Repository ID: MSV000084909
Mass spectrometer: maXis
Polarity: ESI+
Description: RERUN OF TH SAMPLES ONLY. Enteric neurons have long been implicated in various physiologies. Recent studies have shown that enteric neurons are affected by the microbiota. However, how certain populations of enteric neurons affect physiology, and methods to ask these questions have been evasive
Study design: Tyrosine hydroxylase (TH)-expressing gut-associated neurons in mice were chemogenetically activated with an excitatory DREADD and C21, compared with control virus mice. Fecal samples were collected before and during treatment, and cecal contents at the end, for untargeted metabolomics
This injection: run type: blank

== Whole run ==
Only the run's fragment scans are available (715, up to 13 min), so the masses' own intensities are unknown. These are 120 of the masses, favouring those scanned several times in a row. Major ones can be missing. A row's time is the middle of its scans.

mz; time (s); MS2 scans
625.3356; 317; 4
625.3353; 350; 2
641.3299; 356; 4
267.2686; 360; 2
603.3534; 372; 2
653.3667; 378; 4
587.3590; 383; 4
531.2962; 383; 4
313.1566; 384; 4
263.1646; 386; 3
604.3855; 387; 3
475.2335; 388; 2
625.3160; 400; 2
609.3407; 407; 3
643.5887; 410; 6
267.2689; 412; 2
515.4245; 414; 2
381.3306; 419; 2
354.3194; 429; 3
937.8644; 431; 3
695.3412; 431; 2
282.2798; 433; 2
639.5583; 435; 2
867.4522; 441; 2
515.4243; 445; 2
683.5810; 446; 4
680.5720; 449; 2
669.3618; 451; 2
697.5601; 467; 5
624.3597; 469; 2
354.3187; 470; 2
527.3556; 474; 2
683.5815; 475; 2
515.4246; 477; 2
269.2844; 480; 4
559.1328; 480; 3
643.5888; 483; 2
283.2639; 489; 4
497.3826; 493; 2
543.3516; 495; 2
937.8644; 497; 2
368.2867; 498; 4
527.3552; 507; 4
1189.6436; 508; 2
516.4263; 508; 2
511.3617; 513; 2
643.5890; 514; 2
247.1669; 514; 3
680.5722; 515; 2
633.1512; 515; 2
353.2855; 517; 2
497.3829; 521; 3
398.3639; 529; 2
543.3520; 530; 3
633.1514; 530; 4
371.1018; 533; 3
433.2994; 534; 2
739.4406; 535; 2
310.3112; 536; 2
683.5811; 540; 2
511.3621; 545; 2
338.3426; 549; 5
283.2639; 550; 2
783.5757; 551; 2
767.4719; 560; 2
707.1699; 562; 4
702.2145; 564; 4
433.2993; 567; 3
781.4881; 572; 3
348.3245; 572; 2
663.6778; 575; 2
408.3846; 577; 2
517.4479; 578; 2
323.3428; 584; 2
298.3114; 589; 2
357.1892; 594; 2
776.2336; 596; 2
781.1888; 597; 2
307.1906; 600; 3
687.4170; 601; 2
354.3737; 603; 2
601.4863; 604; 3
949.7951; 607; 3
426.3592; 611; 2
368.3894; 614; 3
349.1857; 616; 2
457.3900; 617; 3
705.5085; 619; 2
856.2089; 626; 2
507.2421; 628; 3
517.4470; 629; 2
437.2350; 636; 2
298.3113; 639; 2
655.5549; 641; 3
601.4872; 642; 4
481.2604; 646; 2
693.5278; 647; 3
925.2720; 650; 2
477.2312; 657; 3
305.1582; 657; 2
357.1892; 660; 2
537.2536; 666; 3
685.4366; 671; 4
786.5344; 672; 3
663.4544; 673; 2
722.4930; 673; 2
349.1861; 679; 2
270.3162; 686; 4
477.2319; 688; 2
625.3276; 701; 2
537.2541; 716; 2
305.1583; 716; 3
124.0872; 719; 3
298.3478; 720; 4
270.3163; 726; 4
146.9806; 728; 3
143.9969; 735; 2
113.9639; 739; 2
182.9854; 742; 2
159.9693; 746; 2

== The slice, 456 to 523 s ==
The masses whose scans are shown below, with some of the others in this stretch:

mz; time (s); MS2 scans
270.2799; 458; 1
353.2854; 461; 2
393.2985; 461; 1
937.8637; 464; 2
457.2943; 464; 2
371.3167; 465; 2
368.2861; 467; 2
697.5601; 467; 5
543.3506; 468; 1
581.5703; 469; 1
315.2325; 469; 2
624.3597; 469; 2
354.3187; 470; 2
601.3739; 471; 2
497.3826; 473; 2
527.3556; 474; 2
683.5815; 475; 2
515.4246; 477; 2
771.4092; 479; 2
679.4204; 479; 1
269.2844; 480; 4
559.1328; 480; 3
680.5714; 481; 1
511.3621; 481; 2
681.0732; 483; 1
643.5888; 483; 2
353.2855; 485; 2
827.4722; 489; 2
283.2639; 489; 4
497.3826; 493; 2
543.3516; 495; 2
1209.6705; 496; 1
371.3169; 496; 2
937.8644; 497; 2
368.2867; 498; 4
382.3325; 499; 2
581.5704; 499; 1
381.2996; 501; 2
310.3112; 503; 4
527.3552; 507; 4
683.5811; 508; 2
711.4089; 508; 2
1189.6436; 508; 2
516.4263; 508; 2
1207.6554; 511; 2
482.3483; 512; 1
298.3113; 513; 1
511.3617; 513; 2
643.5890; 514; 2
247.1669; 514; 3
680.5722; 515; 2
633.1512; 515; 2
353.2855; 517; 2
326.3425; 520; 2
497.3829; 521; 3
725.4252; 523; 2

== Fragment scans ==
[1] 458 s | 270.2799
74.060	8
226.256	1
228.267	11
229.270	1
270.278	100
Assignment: Likely formula C17H35NO ([M+H]+, ion C17H36NO+). Estimated probability 0.73.
Possible structures for C17H35NO [M+H]+ (probability): Capsi-amide, CC(=O)NCCCCCCCCCCCCC(C)C: 44%; N-methyl-N-tetradecylacetamide, CCCCCCCCCCCCCCN(C)C(C)=O: 19%; not listed: 37%
Annotated peaks: m/z 74.060 C3H8NO+; m/z 228.267 C15H34N+ (loss of C2H2O); m/z 270.278 precursor

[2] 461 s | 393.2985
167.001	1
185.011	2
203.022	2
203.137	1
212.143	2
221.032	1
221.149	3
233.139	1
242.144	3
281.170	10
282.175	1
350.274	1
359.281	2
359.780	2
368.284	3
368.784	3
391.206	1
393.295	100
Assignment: Ion formula C22H42NaO4+; adduct and structure open. This ion alone may not settle the call.

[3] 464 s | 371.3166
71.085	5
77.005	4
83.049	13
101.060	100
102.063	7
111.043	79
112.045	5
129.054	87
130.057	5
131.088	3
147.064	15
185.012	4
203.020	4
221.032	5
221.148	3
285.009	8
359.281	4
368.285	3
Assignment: [M+H]+ of C22H42O4; a weak lead is Dioctyl adipate, CCCCCCCCOC(=O)CCCCC(=O)OCCCCCCCC or something close to it. Estimated probability 0.51. Class: Fatty Acyls.
Annotated peaks: m/z 71.085 C5H11+; m/z 83.049 C5H7O+; m/z 101.060 C5H9O2+; m/z 111.043 C6H7O2+; m/z 129.054 C6H9O3+; m/z 147.064 C6H11O4+

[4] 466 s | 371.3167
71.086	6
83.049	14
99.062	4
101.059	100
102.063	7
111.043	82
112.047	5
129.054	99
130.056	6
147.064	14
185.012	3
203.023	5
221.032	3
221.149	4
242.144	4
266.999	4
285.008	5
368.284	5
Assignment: [M+H]+ of C22H42O4; a weak lead is Dioctyl adipate, CCCCCCCCOC(=O)CCCCC(=O)OCCCCCCCC or something close to it. Estimated probability 0.51. Class: Fatty Acyls.
Annotated peaks: m/z 71.086 C5H11+; m/z 83.049 C5H7O+; m/z 101.059 C5H9O2+; m/z 111.043 C6H7O2+; m/z 129.054 C6H9O3+; m/z 147.064 C6H11O4+

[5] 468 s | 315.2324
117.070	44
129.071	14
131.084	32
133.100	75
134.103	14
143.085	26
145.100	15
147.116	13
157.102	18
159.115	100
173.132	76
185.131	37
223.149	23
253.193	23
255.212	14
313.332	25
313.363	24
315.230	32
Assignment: Likely formula C21H30O2 ([M+H]+, ion C21H31O2+). Estimated probability 0.92. Class: Prenol lipids.
Possible structures for C21H30O2 [M+H]+ (probability): Methyl dehydroabietate, COC(=O)C1(C)CCCC2(C)c3ccc(C(C)C)cc3CCC12: 45%; not listed: 55%
Annotated peaks: m/z 117.070 C9H9+; m/z 129.071 C10H9+; m/z 131.084 C10H11+; m/z 133.100 C10H13+; m/z 143.085 C11H11+; m/z 145.100 C11H13+; m/z 147.116 C11H15+; m/z 157.102 C12H13+; m/z 159.115 C12H15+; m/z 173.132 C13H17+; m/z 185.131 C14H17+; m/z 253.193 C19H25+ (loss of C2H6O2); m/z 255.212 C19H27+ (loss of C2H4O2); m/z 315.230 precursor

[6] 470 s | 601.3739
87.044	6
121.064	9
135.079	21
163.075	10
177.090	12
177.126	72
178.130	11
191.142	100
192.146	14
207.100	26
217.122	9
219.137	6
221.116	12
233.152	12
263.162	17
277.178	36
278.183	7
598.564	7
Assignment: [M+H]+ of C35H52O8; a weak lead is COc1c(C)cc(CCC(=O)OCCOCCOCCOC(=O)CCc2cc(C)c(O)c(C(C)(C)C)c2)cc1C(C)(C)C or something close to it. Estimated probability 0.50.
Annotated peaks: m/z 87.044 C4H7O2+; m/z 121.064 C8H9O+; m/z 135.079 C9H11O+; m/z 163.075 C10H11O2+; m/z 177.090 C11H13O2+; m/z 177.126 C12H17O+; m/z 191.142 C13H19O+; m/z 207.100 C12H15O3+; m/z 217.122 C14H17O2+; m/z 219.137 C14H19O2+; m/z 221.116 C13H17O3+; m/z 233.152 C15H21O2+; m/z 263.162 C16H23O3+; m/z 277.178 C17H25O3+

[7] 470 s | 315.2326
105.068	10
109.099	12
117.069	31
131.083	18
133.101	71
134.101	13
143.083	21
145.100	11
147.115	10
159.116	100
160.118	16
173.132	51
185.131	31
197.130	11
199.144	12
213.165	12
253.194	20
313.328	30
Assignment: Likely formula C21H30O2 ([M+H]+, ion C21H31O2+). Estimated probability 0.93. Class: Prenol lipids.
Possible structures for C21H30O2 [M+H]+ (probability): Methyl dehydroabietate, COC(=O)C1(C)CCCC2(C)c3ccc(C(C)C)cc3CCC12: 45%; not listed: 55%
Annotated peaks: m/z 105.068 C8H9+; m/z 109.099 C8H13+; m/z 117.069 C9H9+; m/z 131.083 C10H11+; m/z 133.101 C10H13+; m/z 143.083 C11H11+; m/z 145.100 C11H13+; m/z 147.115 C11H15+; m/z 159.116 C12H15+; m/z 173.132 C13H17+; m/z 185.131 C14H17+; m/z 197.130 C15H17+; m/z 213.165 C16H21+; m/z 253.194 C19H25+ (loss of C2H6O2)

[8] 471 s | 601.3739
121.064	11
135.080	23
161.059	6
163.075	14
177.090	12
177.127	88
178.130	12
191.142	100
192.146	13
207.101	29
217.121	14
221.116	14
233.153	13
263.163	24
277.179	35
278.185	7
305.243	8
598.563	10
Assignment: [M+H]+ of C35H52O8; a weak lead is COc1c(C)cc(CCC(=O)OCCOCCOCCOC(=O)CCc2cc(C)c(O)c(C(C)(C)C)c2)cc1C(C)(C)C or something close to it. Estimated probability 0.50. Class: Benzene and substituted derivatives.
Annotated peaks: m/z 121.064 C8H9O+; m/z 135.080 C9H11O+; m/z 161.059 C10H9O2+; m/z 163.075 C10H11O2+; m/z 177.090 C11H13O2+; m/z 177.127 C12H17O+; m/z 191.142 C13H19O+; m/z 207.101 C12H15O3+; m/z 217.121 C14H17O2+; m/z 221.116 C13H17O3+; m/z 233.153 C15H21O2+; m/z 263.163 C16H23O3+; m/z 277.179 C17H25O3+; m/z 305.243 C20H33O2+

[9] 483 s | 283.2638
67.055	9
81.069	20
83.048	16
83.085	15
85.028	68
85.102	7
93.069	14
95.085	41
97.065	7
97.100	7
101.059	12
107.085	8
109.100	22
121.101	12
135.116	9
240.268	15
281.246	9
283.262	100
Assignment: Likely formula C18H34O2 ([M+H]+, ion C18H35O2+). This scan alone may not settle the call. Estimated probability 0.77.
Annotated peaks: m/z 67.055 C5H7+; m/z 81.069 C6H9+; m/z 83.048 C5H7O+; m/z 83.085 C6H11+; m/z 85.028 C4H5O2+; m/z 85.102 C6H13+; m/z 93.069 C7H9+; m/z 95.085 C7H11+; m/z 97.065 C6H9O+; m/z 97.100 C7H13+; m/z 101.059 C5H9O2+; m/z 107.085 C8H11+; m/z 109.100 C8H13+; m/z 121.101 C9H13+; m/z 135.116 C10H15+; m/z 283.262 precursor

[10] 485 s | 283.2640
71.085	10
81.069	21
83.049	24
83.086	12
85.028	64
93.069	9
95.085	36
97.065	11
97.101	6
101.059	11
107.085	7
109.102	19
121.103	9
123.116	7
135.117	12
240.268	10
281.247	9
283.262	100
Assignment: Likely formula C18H34O2 ([M+H]+, ion C18H35O2+). Estimated probability 0.84.
Annotated peaks: m/z 71.085 C5H11+; m/z 81.069 C6H9+; m/z 83.049 C5H7O+; m/z 83.086 C6H11+; m/z 85.028 C4H5O2+; m/z 93.069 C7H9+; m/z 95.085 C7H11+; m/z 97.065 C6H9O+; m/z 97.101 C7H13+; m/z 101.059 C5H9O2+; m/z 107.085 C8H11+; m/z 109.102 C8H13+; m/z 123.116 C9H15+; m/z 135.117 C10H15+; m/z 283.262 precursor

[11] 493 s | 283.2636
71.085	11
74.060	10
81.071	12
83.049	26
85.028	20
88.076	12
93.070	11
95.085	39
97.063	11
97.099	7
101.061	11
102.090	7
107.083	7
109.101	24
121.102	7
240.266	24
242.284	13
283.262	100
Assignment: Ion formula C18H35O2+; adduct and structure open. Estimated probability 0.98.
Annotated peaks: m/z 71.085 C5H11+; m/z 83.049 C5H7O+; m/z 85.028 C4H5O2+; m/z 93.070 C7H9+; m/z 95.085 C7H11+; m/z 97.063 C6H9O+; m/z 97.099 C7H13+; m/z 101.061 C5H9O2+; m/z 109.101 C8H13+; m/z 121.102 C9H13+; m/z 283.262 precursor

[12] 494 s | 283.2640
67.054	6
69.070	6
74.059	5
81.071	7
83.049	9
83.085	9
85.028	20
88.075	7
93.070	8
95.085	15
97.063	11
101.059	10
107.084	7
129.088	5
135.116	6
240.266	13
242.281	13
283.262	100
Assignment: Ion formula C18H35O2+; adduct and structure open. Estimated probability 0.96.
Annotated peaks: m/z 67.054 C5H7+; m/z 69.070 C5H9+; m/z 81.071 C6H9+; m/z 83.049 C5H7O+; m/z 83.085 C6H11+; m/z 85.028 C4H5O2+; m/z 93.070 C7H9+; m/z 95.085 C7H11+; m/z 97.063 C6H9O+; m/z 101.059 C5H9O2+; m/z 107.084 C8H11+; m/z 135.116 C10H15+; m/z 283.262 precursor

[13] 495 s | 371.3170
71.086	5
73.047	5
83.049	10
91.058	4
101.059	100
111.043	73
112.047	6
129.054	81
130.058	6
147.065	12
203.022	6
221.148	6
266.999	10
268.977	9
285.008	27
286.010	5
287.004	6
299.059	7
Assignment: Likely Di(2-ethylhexyl) adipate, CCCCC(CC)COC(=O)CCCCC(=O)OCC(CC)CCCC (C22H42O4, [M+H]+). Estimated probability 0.72. Class: Fatty Acyls.
Possible structures for C22H42O4 [M+H]+ (probability): Di(2-ethylhexyl) adipate, CCCCC(CC)COC(=O)CCCCC(=O)OCC(CC)CCCC: 72%; Dioctyl adipate, CCCCCCCCOC(=O)CCCCC(=O)OCCCCCCCC: 7%; not listed: 21%
Annotated peaks: m/z 71.086 C5H11+; m/z 83.049 C5H7O+; m/z 101.059 C5H9O2+; m/z 111.043 C6H7O2+; m/z 129.054 C6H9O3+; m/z 147.065 C6H11O4+

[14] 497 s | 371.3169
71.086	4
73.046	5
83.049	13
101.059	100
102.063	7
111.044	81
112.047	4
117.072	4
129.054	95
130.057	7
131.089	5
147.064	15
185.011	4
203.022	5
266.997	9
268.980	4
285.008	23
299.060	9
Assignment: Likely Di(2-ethylhexyl) adipate, CCCCC(CC)COC(=O)CCCCC(=O)OCC(CC)CCCC (C22H42O4, [M+H]+). Estimated probability 0.72. Class: Fatty Acyls.
Possible structures for C22H42O4 [M+H]+ (probability): Di(2-ethylhexyl) adipate, CCCCC(CC)COC(=O)CCCCC(=O)OCC(CC)CCCC: 72%; Dioctyl adipate, CCCCCCCCOC(=O)CCCCC(=O)OCCCCCCCC: 7%; not listed: 21%
Annotated peaks: m/z 71.086 C5H11+; m/z 83.049 C5H7O+; m/z 101.059 C5H9O2+; m/z 111.044 C6H7O2+; m/z 129.054 C6H9O3+; m/z 147.064 C6H11O4+

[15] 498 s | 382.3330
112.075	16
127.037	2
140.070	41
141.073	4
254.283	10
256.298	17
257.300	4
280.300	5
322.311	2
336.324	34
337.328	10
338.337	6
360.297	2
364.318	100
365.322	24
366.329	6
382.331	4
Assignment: Likely formula C23H43NO3 ([M+H]+, ion C23H44NO3+). Estimated probability 0.91.
Annotated peaks: m/z 112.075 C6H10NO+; m/z 140.070 C7H10NO2+; m/z 254.283 C17H36N+; m/z 256.298 C17H38N+; m/z 280.300 C19H38N+; m/z 336.324 C22H42NO+ (loss of CH2O2); m/z 338.337 C22H44NO+ (loss of CO2); m/z 364.318 C23H42NO2+ (loss of H2O); m/z 382.331 precursor

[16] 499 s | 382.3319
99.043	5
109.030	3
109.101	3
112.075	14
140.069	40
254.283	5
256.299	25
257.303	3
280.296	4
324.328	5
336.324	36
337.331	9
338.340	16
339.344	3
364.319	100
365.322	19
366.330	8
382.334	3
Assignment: Likely formula C23H43NO3 ([M+H]+, ion C23H44NO3+). Estimated probability 0.90.
Annotated peaks: m/z 99.043 C5H7O2+; m/z 112.075 C6H10NO+; m/z 140.069 C7H10NO2+; m/z 254.283 C17H36N+; m/z 256.299 C17H38N+; m/z 324.328 C21H42NO+ (loss of C2H2O2); m/z 336.324 C22H42NO+ (loss of CH2O2); m/z 338.340 C22H44NO+ (loss of CO2); m/z 364.319 C23H42NO2+ (loss of H2O); m/z 382.334 precursor

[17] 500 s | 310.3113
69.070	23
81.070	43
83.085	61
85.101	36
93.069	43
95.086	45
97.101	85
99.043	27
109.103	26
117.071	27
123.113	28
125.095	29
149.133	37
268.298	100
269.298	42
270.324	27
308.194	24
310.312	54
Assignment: Ion formula C20H40NO+; adduct and structure open. Estimated probability 0.91.
Annotated peaks: m/z 69.070 C5H9+; m/z 81.070 C6H9+; m/z 83.085 C6H11+; m/z 85.101 C6H13+; m/z 93.069 C7H9+; m/z 95.086 C7H11+; m/z 97.101 C7H13+; m/z 125.095 C8H13O+; m/z 149.133 C11H17+; m/z 268.298 C18H38N+ (loss of C2H2O); m/z 310.312 precursor

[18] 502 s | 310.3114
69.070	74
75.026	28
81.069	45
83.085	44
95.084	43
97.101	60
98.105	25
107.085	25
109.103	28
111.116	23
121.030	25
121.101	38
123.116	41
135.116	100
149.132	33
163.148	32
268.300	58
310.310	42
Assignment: A weak lead: FA 20:1 amide, C20H39NO, [M+H]+. Estimated probability 0.58.
Annotated peaks: m/z 69.070 C5H9+; m/z 81.069 C6H9+; m/z 83.085 C6H11+; m/z 95.084 C7H11+; m/z 97.101 C7H13+; m/z 107.085 C8H11+; m/z 111.116 C8H15+; m/z 121.101 C9H13+; m/z 123.116 C9H15+; m/z 135.116 C10H15+; m/z 149.132 C11H17+; m/z 163.148 C12H19+; m/z 268.300 C18H38N+ (loss of C2H2O); m/z 310.310 precursor

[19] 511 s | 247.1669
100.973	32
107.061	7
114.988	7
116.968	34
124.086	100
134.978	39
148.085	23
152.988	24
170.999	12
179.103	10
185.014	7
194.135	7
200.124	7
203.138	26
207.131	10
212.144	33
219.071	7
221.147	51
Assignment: Ion formula probably C12H19N6+. This scan alone may not settle the call. Some main peaks are unassigned, so the spectrum may be mixed.

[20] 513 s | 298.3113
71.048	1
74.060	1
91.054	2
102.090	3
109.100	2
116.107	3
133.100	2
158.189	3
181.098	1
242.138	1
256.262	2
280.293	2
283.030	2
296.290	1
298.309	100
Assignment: Ion formula probably C19H40NO+. Estimated probability 0.81.
Possible structures for C19H39NO [M+H]+ (probability): N-decyl-7-methyloctanamide, CCCCCCCCCCNC(=O)CCCCCC(C)C: 17%; Hexadecanoic acid propylamide, CCCCCCCCCCCCCCCC(=O)NCCC: 6%; N-methyloctadecanamide, CCCCCCCCCCCCCCCCCC(=O)NC: 4%; not listed: 73%
Annotated peaks: m/z 71.048 C4H7O+; m/z 74.060 C3H8NO+; m/z 102.090 C5H12NO+; m/z 109.100 C8H13+; m/z 116.107 C6H14NO+; m/z 158.189 C10H24N+; m/z 256.262 C16H34NO+ (loss of C3H6); m/z 298.309 precursor

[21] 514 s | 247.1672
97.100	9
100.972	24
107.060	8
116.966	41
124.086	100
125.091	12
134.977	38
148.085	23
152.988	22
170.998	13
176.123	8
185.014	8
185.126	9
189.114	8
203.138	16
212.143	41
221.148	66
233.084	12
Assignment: Ion formula probably C12H19N6+. This scan alone may not settle the call. Some main peaks are unassigned, so the spectrum may be mixed.

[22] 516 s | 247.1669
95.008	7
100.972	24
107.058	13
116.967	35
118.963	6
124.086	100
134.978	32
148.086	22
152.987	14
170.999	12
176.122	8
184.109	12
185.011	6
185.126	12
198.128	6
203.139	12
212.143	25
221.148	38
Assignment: Ion formula probably C12H19N6+. This scan alone may not settle the call.

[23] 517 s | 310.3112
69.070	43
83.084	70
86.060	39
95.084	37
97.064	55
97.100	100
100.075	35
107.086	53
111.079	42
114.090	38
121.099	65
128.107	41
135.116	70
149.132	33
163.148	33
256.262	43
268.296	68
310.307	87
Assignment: Likely formula C20H39NO ([M+H]+, ion C20H40NO+). Estimated probability 0.78.
Annotated peaks: m/z 69.070 C5H9+; m/z 83.084 C6H11+; m/z 86.060 C4H8NO+; m/z 95.084 C7H11+; m/z 97.064 C6H9O+; m/z 97.100 C7H13+; m/z 100.075 C5H10NO+; m/z 107.086 C8H11+; m/z 111.079 C7H11O+; m/z 114.090 C6H12NO+; m/z 121.099 C9H13+; m/z 128.107 C7H14NO+; m/z 135.116 C10H15+; m/z 149.132 C11H17+; m/z 163.148 C12H19+; m/z 256.262 C16H34NO+ (loss of C4H6); m/z 268.296 C18H38N+ (loss of C2H2O); m/z 310.307 precursor

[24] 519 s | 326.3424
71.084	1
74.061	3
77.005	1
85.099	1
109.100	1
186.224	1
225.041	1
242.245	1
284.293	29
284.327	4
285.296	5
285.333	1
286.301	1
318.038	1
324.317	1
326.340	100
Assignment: Ion formula C21H44NO+; adduct and structure open. Estimated probability 0.94.
Possible structures for C21H43NO [M+H]+ (probability): N-propyloctadecanamide, CCCCCCCCCCCCCCCCCC(=O)NCCC: 12%; not listed: 88%
Annotated peaks: m/z 74.061 C3H8NO+; m/z 284.293 C18H38NO+ (loss of C3H6); m/z 284.327 C19H42N+ (loss of C2H2O); m/z 326.340 precursor

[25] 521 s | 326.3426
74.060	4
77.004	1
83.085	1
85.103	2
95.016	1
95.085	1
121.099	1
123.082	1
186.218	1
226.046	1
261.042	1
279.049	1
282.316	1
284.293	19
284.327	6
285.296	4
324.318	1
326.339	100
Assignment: Ion formula probably C21H44NO+. Estimated probability 0.80.
Annotated peaks: m/z 74.060 C3H8NO+; m/z 284.293 C18H38NO+ (loss of C3H6); m/z 284.327 C19H42N+ (loss of C2H2O); m/z 326.339 precursor

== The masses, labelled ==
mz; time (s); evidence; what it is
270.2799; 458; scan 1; probably C17H35NO [M+H]+
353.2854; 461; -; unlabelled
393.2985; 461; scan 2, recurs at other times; probably C22H42NaO4+ (perhaps background, or a peak's tail)
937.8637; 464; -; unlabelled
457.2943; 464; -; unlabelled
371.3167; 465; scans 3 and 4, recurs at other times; tentatively Dioctyl adipate or an isomer, C22H42O4 [M+H]+, usually a lab contaminant (perhaps background, or a peak's tail)
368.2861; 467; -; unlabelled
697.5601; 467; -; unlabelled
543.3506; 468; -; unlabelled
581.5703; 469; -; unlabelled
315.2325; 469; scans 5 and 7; probably C21H30O2 [M+H]+
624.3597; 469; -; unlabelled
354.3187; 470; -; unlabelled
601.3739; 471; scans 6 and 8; tentatively COc1c(C)cc(CCC(=O)OCCOCCOCCOC(=O)CCc2cc(C)c(O)c(C(C)(C)C)c2)cc1C(C)(C)C or an isomer, C35H52O8 [M+H]+, usually a lab contaminant
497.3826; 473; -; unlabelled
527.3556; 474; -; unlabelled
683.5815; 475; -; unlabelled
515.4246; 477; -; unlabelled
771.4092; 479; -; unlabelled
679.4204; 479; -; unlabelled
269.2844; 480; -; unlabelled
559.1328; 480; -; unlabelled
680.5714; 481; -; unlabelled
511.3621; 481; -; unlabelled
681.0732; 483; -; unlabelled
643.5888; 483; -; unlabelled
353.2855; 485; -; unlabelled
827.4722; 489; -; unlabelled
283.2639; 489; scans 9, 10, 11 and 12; probably C18H34O2 [M+H]+
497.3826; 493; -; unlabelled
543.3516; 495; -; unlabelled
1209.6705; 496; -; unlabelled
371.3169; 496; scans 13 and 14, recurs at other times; likely Di(2-ethylhexyl) adipate, C22H42O4 [M+H]+, usually a lab contaminant (perhaps background, or a peak's tail)
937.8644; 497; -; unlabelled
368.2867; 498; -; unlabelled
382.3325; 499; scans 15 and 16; probably C23H43NO3 [M+H]+
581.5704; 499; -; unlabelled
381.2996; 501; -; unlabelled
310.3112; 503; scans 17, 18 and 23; tentatively FA 20:1 amide, C20H39NO [M+H]+
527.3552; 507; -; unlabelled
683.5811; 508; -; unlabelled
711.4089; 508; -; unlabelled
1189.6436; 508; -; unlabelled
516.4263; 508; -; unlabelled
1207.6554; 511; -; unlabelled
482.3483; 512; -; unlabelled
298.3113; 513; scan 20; tentatively C19H40NO+
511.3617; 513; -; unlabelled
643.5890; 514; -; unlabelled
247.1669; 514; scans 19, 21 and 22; tentatively C12H19N6+ (the spectrum may be mixed)
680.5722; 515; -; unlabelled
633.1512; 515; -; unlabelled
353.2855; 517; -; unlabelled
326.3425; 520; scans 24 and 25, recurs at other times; C21H44NO+ (perhaps background, or a peak's tail)
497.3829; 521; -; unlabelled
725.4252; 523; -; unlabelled